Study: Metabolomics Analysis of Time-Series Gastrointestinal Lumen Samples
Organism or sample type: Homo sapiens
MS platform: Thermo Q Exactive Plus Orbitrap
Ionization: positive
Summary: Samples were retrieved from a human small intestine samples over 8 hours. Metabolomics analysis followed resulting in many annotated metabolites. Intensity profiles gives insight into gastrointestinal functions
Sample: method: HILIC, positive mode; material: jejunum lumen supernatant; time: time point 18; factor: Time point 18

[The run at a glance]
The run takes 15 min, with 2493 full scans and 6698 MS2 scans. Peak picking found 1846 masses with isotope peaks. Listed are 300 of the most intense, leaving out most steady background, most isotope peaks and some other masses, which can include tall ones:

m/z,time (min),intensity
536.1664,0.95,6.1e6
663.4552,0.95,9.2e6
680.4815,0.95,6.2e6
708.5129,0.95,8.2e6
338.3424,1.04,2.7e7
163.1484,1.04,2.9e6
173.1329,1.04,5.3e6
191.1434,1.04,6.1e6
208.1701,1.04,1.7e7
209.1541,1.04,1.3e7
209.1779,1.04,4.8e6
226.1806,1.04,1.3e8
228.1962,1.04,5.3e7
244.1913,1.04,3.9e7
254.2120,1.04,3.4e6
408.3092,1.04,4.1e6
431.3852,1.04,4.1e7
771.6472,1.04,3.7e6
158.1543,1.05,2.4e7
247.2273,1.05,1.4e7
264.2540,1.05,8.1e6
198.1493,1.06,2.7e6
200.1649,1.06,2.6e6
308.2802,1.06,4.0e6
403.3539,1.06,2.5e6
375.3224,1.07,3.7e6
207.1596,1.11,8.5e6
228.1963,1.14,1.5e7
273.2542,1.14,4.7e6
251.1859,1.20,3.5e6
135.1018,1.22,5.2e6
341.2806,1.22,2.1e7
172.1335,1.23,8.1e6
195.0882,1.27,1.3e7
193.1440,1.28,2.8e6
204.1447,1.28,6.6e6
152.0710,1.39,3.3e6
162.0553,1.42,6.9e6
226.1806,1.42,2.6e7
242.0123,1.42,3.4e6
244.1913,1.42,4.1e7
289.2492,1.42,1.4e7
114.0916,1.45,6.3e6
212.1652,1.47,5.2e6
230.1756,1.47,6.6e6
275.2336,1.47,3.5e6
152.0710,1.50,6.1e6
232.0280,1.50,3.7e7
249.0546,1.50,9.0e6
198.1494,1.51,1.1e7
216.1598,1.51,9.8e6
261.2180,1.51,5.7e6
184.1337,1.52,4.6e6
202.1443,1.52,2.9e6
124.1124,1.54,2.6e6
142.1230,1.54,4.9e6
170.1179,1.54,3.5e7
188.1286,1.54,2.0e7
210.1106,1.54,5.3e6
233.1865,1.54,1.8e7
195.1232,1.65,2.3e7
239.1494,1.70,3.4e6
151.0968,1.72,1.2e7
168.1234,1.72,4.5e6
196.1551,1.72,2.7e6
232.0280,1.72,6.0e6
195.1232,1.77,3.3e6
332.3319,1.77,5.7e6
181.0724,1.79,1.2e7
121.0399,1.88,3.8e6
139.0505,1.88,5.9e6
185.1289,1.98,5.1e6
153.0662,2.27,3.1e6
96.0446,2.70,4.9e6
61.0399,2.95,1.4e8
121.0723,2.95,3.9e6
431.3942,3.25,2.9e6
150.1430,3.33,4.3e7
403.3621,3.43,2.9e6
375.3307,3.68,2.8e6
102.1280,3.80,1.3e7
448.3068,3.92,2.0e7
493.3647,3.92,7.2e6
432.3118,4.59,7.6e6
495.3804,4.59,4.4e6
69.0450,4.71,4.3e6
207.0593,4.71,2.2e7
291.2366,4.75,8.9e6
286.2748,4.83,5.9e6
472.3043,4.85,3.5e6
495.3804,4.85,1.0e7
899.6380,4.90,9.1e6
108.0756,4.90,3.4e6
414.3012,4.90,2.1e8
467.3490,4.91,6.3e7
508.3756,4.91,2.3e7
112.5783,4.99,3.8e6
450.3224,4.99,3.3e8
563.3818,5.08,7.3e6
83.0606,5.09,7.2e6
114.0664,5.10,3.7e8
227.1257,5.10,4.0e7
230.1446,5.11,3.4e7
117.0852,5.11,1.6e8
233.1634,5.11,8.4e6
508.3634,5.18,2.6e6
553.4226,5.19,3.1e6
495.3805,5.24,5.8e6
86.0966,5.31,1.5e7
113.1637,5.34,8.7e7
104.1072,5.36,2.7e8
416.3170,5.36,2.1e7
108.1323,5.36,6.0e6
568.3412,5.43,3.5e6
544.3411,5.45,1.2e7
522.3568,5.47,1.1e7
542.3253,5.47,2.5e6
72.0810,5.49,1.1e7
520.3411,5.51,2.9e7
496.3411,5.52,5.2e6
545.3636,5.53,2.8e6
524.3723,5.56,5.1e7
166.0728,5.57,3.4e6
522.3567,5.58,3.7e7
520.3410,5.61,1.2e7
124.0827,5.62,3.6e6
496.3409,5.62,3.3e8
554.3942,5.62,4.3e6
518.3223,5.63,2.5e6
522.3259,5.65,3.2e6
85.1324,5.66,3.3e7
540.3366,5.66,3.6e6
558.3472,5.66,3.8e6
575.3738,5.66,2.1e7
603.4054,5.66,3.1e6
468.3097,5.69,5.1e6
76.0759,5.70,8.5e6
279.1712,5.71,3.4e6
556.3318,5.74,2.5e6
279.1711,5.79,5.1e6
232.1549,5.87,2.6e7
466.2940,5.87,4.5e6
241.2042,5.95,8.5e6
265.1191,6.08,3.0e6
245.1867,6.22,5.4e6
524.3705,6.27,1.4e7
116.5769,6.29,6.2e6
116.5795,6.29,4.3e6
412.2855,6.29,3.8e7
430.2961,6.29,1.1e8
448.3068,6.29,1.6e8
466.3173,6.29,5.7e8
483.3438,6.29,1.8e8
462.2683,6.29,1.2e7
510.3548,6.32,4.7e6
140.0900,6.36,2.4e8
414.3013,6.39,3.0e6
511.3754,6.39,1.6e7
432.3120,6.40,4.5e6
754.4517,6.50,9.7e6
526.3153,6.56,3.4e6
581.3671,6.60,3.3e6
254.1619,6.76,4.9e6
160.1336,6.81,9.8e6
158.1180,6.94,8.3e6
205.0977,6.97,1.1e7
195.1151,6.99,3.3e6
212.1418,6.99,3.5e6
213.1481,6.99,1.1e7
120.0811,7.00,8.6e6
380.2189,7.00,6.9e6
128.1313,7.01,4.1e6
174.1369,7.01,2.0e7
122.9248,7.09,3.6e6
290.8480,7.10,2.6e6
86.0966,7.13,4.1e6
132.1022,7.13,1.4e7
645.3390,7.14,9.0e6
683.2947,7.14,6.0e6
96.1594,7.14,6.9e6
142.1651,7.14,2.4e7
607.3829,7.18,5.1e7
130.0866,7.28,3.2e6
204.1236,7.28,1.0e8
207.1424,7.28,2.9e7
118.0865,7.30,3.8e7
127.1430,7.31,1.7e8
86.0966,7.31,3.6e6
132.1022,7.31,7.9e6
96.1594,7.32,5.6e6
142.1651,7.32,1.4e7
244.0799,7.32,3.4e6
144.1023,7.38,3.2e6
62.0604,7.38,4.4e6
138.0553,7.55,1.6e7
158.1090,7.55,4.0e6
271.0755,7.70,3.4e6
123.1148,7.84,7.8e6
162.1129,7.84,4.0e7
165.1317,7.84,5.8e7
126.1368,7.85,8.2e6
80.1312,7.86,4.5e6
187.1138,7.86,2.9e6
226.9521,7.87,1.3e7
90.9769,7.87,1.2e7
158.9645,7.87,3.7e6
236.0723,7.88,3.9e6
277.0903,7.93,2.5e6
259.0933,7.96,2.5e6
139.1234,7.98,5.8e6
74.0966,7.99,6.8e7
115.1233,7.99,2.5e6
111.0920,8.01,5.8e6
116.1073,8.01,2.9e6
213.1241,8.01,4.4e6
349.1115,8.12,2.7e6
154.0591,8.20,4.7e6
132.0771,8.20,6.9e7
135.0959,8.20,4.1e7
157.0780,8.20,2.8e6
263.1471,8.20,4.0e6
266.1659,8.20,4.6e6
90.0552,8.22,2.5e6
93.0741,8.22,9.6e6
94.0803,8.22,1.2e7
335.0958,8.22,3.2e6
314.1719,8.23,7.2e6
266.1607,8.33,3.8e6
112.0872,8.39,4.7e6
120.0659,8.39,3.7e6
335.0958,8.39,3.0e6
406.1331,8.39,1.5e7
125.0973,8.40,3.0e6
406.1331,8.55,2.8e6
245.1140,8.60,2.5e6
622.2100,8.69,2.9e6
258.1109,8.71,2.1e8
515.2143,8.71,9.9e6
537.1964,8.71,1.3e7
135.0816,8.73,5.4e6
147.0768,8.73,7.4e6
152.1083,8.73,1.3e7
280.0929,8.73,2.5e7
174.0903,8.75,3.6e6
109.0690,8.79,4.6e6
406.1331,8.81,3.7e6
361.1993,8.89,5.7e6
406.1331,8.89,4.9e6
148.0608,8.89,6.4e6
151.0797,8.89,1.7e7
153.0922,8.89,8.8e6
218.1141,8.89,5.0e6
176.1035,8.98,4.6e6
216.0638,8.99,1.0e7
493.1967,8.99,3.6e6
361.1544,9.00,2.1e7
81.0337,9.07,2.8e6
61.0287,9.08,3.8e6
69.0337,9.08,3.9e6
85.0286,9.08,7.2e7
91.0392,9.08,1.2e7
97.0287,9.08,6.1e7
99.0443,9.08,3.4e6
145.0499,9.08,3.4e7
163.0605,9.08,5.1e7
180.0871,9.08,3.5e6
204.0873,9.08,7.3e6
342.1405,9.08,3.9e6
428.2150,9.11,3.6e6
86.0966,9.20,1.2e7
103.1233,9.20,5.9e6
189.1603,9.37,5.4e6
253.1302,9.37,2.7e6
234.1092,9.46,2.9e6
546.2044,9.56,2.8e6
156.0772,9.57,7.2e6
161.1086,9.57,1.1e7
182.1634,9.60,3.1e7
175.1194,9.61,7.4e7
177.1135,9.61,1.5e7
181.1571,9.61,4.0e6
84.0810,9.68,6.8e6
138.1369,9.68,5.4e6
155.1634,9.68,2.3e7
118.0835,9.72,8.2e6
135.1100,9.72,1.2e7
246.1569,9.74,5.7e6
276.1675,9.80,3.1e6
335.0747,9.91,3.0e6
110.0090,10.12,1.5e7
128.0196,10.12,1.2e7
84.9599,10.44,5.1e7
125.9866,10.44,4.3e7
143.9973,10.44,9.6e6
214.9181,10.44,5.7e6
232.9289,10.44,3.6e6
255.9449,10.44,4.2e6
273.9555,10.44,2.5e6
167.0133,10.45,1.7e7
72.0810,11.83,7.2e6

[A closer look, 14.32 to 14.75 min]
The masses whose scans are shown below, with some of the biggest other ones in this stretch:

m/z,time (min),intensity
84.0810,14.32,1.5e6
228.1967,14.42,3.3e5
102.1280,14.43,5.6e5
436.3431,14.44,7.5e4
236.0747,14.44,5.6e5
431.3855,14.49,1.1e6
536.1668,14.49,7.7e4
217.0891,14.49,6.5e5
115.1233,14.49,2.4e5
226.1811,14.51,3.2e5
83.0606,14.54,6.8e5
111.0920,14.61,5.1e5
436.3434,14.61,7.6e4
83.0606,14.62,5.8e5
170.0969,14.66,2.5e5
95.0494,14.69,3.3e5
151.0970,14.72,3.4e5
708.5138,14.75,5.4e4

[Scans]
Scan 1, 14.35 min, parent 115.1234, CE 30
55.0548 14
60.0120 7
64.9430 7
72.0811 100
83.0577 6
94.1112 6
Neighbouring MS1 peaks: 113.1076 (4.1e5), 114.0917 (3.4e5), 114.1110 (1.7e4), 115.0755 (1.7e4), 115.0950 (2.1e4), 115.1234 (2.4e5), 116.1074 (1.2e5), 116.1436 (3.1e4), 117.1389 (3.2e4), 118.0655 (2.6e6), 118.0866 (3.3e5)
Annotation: Ion formula C6H15N2+; adduct and structure open. (p = 1.00).
Peak assignments: 55.0548: C4H7+ (C2H8N2 lost); 72.0811: C4H10N+ (C2H5N lost)

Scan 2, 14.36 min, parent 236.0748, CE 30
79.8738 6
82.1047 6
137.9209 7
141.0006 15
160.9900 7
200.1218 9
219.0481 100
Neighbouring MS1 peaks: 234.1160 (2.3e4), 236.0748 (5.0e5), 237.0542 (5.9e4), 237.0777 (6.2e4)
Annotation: Likely Diphenylsulfone, O=S(=O)(c1ccccc1)c1ccccc1 (C12H10O2S, [M+NH4]+). (p = 0.89). Class: Benzene and substituted derivatives. This scan alone may not settle the call.
Ranked candidates for C12H10O2S [M+NH4]+: Diphenylsulfone, O=S(=O)(c1ccccc1)c1ccccc1, p=0.89; not listed, p=0.11
Peak assignments: 141.0006: C6H5O2S+ (*S(=O)(=O)c1ccccc1); 219.0481: C12H11O2S+ (NH3 lost)

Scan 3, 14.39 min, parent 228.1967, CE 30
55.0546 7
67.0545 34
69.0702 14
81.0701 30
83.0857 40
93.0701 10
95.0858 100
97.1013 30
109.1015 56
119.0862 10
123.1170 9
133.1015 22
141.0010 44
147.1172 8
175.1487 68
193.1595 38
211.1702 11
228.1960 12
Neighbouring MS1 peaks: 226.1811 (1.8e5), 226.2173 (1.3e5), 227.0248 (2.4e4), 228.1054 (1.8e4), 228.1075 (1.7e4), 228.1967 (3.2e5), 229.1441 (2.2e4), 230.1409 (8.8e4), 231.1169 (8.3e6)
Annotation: Ion formula C13H26NO2+; adduct and structure open. (p = 1.00).
Peak assignments: 55.0546: C4H7+ (C9H19NO2 lost); 67.0545: C5H7+ (C8H19NO2 lost); 69.0702: C5H9+ (C8H17NO2 lost); 81.0701: C6H9+ (C7H17NO2 lost); 83.0857: C6H11+ (C7H15NO2 lost); 93.0701: C7H9+; 95.0858: C7H11+ (C6H15NO2 lost); 97.1013: C7H13+ (C6H13NO2 lost); 109.1015: C8H13+ (C5H13NO2 lost); 119.0862: C9H11+; 123.1170: C9H15+ (C4H11NO2 lost); 133.1015: C10H13+; 147.1172: C11H15+; 175.1487: C13H19+ (2 H2O + NH3 lost); 193.1595: C13H21O+ (H2O + NH3 lost); 211.1702: C13H23O2+ (NH3 lost); 228.1960: C13H26NO2+ precursor

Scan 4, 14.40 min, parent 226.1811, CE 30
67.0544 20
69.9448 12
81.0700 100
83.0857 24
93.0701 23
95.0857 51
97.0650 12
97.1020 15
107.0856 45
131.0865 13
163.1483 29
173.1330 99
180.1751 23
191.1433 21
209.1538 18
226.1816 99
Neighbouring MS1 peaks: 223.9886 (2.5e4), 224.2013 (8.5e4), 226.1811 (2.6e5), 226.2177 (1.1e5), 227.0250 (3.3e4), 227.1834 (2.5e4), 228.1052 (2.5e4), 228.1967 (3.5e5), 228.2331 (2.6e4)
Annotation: Ion formula C13H24NO2+; adduct and structure open. (p = 0.98).
Peak assignments: 67.0544: C5H7+ (C8H17NO2 lost); 81.0700: C6H9+ (C7H15NO2 lost); 83.0857: C6H11+ (C7H13NO2 lost); 93.0701: C7H9+ (C6H15NO2 lost); 95.0857: C7H11+ (C6H13NO2 lost); 97.0650: C6H9O+ (C7H15NO lost); 97.1020: C7H13+ (C6H11NO2 lost); 107.0856: C8H11+ (C5H13NO2 lost); 131.0865: C10H11+; 163.1483: C12H19+ (CH5NO2 lost); 173.1330: C13H17+ (2 H2O + NH3 lost); 180.1751: C12H22N+ (CH2O2 lost); 191.1433: C13H19O+ (H2O + NH3 lost); 209.1538: C13H21O2+ (NH3 lost); 226.1816: C13H24NO2+ precursor

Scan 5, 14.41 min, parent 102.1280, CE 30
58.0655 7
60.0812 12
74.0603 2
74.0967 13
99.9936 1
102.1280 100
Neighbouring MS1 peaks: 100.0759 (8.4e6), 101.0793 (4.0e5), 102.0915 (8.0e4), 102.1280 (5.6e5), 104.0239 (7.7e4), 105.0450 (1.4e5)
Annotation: Ion formula C6H16N+; adduct and structure open. (p = 1.00). Class: Organonitrogen compounds.
Peak assignments: 58.0655: C3H8N+ (C3H8 lost); 60.0812: C3H10N+ (C3H6 lost); 74.0967: C4H12N+ (C2H4 lost); 102.1280: C6H16N+ precursor

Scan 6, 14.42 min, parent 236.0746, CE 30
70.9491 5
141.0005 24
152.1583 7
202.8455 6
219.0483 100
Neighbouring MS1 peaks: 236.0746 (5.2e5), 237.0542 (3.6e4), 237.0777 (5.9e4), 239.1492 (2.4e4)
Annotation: Tentative composition C12H14NO2S+. (p = 0.80).
Peak assignments: 141.0005: C6H5O2S+ (C6H9N lost); 219.0483: C12H11O2S+ (NH3 lost)

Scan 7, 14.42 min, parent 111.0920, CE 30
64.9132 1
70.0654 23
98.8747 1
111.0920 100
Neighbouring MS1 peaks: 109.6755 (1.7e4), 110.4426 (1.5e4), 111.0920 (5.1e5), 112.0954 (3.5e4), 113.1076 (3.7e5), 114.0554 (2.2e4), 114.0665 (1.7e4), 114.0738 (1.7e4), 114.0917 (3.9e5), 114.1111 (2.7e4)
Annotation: Ion formula C6H11N2+; adduct and structure open. (p = 0.99).
Peak assignments: 70.0654: C4H8N+ (C2H3N lost); 111.0920: C6H11N2+ precursor

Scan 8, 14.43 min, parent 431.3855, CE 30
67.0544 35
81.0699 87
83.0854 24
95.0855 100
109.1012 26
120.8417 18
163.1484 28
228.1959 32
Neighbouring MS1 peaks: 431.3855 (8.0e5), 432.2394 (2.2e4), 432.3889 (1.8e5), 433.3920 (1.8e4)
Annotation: Formula only (level 4): ion C24H51N2O4+; adduct uncertain.
Peak assignments: 67.0544: C5H7+; 81.0699: C6H9+; 83.0854: C6H11+; 95.0855: C7H11+; 109.1012: C8H13+; 163.1484: C12H19+; 228.1959: C13H26NO2+

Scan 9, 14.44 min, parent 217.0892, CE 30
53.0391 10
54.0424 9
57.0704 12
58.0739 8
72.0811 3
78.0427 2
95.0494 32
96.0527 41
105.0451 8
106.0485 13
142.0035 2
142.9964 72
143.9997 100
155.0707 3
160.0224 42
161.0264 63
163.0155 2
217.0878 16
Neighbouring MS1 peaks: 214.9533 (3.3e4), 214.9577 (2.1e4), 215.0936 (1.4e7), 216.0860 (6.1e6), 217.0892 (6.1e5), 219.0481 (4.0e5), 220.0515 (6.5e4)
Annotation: Likely magnesium adduct ion: MgC4H16N3O4Na+. (p = 0.55)

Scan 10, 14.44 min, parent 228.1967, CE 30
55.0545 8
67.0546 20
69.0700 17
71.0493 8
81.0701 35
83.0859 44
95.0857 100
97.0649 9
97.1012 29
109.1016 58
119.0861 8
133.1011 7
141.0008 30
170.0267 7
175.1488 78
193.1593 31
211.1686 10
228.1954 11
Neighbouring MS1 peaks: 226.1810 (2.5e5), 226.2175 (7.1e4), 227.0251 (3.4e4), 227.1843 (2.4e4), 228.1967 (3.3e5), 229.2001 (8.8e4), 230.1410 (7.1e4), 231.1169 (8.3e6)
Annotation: Ion formula C13H26NO2+; adduct and structure open. (p = 1.00). Class: Fatty Acyls.
Peak assignments: 55.0545: C4H7+ (C9H19NO2 lost); 67.0546: C5H7+ (C8H19NO2 lost); 69.0700: C5H9+ (C8H17NO2 lost); 71.0493: C4H7O+ (C9H19NO lost); 81.0701: C6H9+ (C7H17NO2 lost); 83.0859: C6H11+ (C7H15NO2 lost); 95.0857: C7H11+ (C6H15NO2 lost); 97.0649: C6H9O+ (C7H17NO lost); 97.1012: C7H13+ (C6H13NO2 lost); 109.1016: C8H13+ (C5H13NO2 lost); 119.0861: C9H11+; 133.1011: C10H13+; 175.1488: C13H19+ (2 H2O + NH3 lost); 193.1593: C13H21O+ (H2O + NH3 lost); 228.1954: C13H26NO2+ precursor

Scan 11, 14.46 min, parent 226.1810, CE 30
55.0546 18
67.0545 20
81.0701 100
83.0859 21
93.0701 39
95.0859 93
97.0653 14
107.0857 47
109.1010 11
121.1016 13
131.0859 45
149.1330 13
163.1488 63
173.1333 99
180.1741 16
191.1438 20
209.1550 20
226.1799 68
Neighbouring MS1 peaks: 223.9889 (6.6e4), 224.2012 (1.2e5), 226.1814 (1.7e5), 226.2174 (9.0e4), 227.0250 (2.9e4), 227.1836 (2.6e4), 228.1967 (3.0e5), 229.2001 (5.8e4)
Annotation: Ion formula C13H24NO2+; adduct and structure open. (p = 0.98).
Peak assignments: 55.0546: C4H7+ (C9H17NO2 lost); 67.0545: C5H7+ (C8H17NO2 lost); 81.0701: C6H9+ (C7H15NO2 lost); 83.0859: C6H11+ (C7H13NO2 lost); 93.0701: C7H9+ (C6H15NO2 lost); 95.0859: C7H11+ (C6H13NO2 lost); 97.0653: C6H9O+ (C7H15NO lost); 107.0857: C8H11+ (C5H13NO2 lost); 109.1010: C8H13+ (C5H11NO2 lost); 121.1016: C9H13+ (C4H11NO2 lost); 131.0859: C10H11+; 149.1330: C11H17+ (C2H7NO2 lost); 163.1488: C12H19+ (CH5NO2 lost); 173.1333: C13H17+ (2 H2O + NH3 lost); 191.1438: C13H19O+ (H2O + NH3 lost); 209.1550: C13H21O2+ (NH3 lost); 226.1799: C13H24NO2+ precursor

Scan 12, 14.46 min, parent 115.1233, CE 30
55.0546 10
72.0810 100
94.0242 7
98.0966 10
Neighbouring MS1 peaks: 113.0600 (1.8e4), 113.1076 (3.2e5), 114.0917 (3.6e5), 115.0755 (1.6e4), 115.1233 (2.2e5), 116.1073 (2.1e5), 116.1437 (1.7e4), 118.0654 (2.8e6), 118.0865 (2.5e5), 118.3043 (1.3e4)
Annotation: Ion C6H15N2+, likely [M+H]+ of C6H14N2; structure open. (p = 0.73).
Peak assignments: 55.0546: C4H7+ (C2H8N2 lost); 72.0810: C4H10N+ (C2H5N lost); 98.0966: C6H12N+ (NH3 lost)

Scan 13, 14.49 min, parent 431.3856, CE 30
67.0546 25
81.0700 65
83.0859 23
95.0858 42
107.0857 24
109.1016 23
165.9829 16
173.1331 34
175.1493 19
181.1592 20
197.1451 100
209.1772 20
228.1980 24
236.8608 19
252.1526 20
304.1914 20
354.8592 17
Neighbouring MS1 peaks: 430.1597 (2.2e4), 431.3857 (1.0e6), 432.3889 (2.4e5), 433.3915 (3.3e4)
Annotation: By mass alone: 173.1331 C13H17+, 109.1016 C8H13+, 107.0857 C8H11+, 95.0858 C7H11+, 83.0859 C6H11+, 81.0700 C6H9+, 67.0546 C5H7+.

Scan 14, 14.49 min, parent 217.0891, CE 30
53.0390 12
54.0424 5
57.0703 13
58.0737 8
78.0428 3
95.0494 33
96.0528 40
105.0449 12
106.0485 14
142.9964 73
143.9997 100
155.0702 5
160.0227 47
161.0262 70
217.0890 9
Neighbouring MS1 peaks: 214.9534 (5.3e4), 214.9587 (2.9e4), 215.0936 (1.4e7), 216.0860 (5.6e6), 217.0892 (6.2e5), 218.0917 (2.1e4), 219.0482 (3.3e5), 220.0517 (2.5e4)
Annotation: Likely magnesium adduct ion: MgC4H16N3O4Na+. (p = 0.55)

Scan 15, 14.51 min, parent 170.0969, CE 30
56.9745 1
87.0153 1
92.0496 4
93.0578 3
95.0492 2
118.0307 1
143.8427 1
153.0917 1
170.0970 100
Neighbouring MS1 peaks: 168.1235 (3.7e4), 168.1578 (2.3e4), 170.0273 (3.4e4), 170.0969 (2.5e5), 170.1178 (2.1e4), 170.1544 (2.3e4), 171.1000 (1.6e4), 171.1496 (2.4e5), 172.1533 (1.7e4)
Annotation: Ion formula C12H12N+; adduct and structure open.

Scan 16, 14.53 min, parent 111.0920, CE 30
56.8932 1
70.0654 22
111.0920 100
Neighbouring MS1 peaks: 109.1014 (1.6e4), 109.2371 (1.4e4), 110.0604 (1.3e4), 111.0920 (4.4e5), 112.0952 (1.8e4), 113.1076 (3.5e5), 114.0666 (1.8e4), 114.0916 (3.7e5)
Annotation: Ion formula C6H11N2+; adduct and structure open. This scan alone may not settle the call. (p = 0.97).
Peak assignments: 70.0654: C4H8N+ (C2H3N lost); 111.0920: C6H11N2+ precursor

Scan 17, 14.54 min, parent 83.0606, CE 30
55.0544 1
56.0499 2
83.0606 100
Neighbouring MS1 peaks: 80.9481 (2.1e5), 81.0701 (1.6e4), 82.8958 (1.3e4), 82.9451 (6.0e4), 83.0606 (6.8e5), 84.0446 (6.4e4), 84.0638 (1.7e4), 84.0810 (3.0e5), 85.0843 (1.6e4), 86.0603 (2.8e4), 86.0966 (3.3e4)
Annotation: Ion C4H7N2+, likely [M+H]+ of C4H6N2; structure open. This scan alone may not settle the call. (p = 0.85).
Ranked candidates for C4H6N2 [M+H]+: Fomepizole, Cc1cn[nH]c1, p=0.29; 4-methylimidazole, Cc1cnc[nH]1, p=0.04; not listed, p=0.67
Peak assignments: 56.0499: C3H6N+ (HCN lost); 83.0606: C4H7N2+ precursor

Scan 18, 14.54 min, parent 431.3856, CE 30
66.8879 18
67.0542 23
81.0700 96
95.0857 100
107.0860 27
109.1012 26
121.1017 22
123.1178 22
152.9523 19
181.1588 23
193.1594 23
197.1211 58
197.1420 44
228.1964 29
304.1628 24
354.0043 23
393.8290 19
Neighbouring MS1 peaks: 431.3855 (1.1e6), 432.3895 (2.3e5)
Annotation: By mass alone: 121.1017 C9H13+, 109.1012 C8H13+, 107.0860 C8H11+, 95.0857 C7H11+, 81.0700 C6H9+, 67.0542 C5H7+.

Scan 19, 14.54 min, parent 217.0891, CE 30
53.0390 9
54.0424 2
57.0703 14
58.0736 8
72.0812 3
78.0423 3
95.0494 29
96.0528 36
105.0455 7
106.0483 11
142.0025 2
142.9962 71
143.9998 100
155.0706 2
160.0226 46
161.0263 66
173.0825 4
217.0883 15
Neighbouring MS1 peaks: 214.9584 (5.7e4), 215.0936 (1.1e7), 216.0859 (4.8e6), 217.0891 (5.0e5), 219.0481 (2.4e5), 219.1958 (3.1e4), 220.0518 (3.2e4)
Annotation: Likely magnesium adduct ion: MgC4H16N3O4Na+. (p = 0.55)

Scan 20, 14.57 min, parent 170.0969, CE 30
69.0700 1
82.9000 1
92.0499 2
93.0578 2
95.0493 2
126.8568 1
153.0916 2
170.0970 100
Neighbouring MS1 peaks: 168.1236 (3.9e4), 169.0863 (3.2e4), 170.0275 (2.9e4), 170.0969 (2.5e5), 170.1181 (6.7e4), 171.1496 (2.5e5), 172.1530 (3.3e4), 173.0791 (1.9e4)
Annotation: Ion formula C12H12N+; adduct and structure open.

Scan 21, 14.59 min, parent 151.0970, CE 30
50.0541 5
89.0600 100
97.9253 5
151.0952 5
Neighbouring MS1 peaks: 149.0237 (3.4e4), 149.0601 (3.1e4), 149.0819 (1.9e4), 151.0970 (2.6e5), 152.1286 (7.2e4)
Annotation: Ion C6H15O4+, likely [M+H]+ of C6H14O4; structure open. (p = 0.87).
Ranked candidates for C6H14O4 [M+H]+: Triethylene glycol, OCCOCCOCCO, p=0.39; not listed, p=0.61
Peak assignments: 89.0600: C4H9O2+ (C2H6O2 lost); 151.0952: C6H15O4+ precursor

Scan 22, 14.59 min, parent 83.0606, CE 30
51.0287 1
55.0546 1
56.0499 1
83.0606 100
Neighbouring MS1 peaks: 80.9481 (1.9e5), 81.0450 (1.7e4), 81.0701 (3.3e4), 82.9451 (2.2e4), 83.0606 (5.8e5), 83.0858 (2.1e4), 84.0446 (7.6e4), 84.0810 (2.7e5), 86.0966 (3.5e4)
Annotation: Ion C4H7N2+, likely [M+H]+ of C4H6N2; structure open. (p = 0.86).
Ranked candidates for C4H6N2 [M+H]+: Fomepizole, Cc1cn[nH]c1, p=0.30; 4-methylimidazole, Cc1cnc[nH]1, p=0.03; not listed, p=0.67
Peak assignments: 56.0499: C3H6N+ (HCN lost); 83.0606: C4H7N2+ precursor

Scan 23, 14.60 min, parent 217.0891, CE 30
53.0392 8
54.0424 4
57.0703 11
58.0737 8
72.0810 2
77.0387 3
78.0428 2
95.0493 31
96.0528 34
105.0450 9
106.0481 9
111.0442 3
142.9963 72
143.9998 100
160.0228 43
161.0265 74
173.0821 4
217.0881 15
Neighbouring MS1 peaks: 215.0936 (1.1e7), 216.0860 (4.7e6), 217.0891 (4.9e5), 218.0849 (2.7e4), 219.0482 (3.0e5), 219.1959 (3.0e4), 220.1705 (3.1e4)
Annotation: Likely magnesium adduct ion: MgC4H16N3O4Na+. (p = 0.55)

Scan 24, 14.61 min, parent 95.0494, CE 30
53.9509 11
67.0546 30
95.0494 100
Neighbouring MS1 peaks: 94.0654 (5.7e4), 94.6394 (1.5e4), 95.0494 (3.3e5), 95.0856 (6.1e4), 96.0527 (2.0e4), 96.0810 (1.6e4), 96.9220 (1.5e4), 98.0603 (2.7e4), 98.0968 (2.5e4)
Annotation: Tentatively Phenol, Oc1ccccc1 (C6H6O, [M+H]+). This scan alone may not settle the call. (p = 0.64).
Ranked candidates for C6H6O [M+H]+: Phenol, Oc1ccccc1, p=0.64; bicyclo[2.2.0]hex-5-en-2-one, O=C1CC2C=CC12, p=0.03; not listed, p=0.33
Peak assignments: 67.0546: C5H7+ (CO lost); 95.0494: C6H7O+ precursor

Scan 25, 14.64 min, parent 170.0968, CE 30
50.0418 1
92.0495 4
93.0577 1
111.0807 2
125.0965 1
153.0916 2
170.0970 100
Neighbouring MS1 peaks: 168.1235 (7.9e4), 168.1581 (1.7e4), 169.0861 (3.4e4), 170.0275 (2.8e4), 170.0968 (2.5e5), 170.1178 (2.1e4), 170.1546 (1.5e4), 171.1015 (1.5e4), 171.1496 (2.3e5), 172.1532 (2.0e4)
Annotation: Ion formula C12H12N+; adduct and structure open.

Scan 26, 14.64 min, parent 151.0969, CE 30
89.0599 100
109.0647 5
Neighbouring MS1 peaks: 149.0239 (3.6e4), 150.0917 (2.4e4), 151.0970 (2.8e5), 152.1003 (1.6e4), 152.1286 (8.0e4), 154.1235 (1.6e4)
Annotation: Ion C6H15O4+, likely [M+H]+ of C6H14O4; structure open. (p = 0.81).
Ranked candidates for C6H14O4 [M+H]+: Triethylene glycol, OCCOCCOCCO, p=0.18; not listed, p=0.82
Peak assignments: 89.0599: C4H9O2+ (C2H6O2 lost)

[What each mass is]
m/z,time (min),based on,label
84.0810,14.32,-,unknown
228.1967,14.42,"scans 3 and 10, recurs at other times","C13H26NO2+ (perhaps background, or a peak's tail)"
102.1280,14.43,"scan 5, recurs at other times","C6H16N+ (perhaps background, or a peak's tail)"
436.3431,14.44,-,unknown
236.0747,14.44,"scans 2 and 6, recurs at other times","likely Diphenylsulfone, C12H10O2S [M+NH4]+, usually a lab contaminant (perhaps background, or a peak's tail)"
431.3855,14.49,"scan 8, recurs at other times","C24H51N2O4+ (perhaps background, or a peak's tail)"
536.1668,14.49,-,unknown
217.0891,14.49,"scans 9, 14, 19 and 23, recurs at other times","probably a magnesium adduct ion (perhaps background, or a peak's tail)"
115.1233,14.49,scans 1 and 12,probably C6H14N2 [M+H]+
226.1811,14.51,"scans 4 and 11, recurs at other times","C13H24NO2+ (perhaps background, or a peak's tail)"
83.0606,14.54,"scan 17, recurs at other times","probably C4H6N2 [M+H]+ (perhaps background, or a peak's tail)"
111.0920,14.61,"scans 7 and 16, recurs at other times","C6H11N2+ (perhaps background, or a peak's tail)"
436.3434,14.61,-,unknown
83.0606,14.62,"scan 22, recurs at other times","probably C4H6N2 [M+H]+ (perhaps background, or a peak's tail)"
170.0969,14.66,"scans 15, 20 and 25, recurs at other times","probably C12H12N+ (perhaps background, or a peak's tail)"
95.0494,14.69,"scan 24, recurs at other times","tentatively Phenol, C6H6O [M+H]+ (perhaps background, or a peak's tail)"
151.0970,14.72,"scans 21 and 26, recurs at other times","probably C6H14O4 [M+H]+ (perhaps background, or a peak's tail)"
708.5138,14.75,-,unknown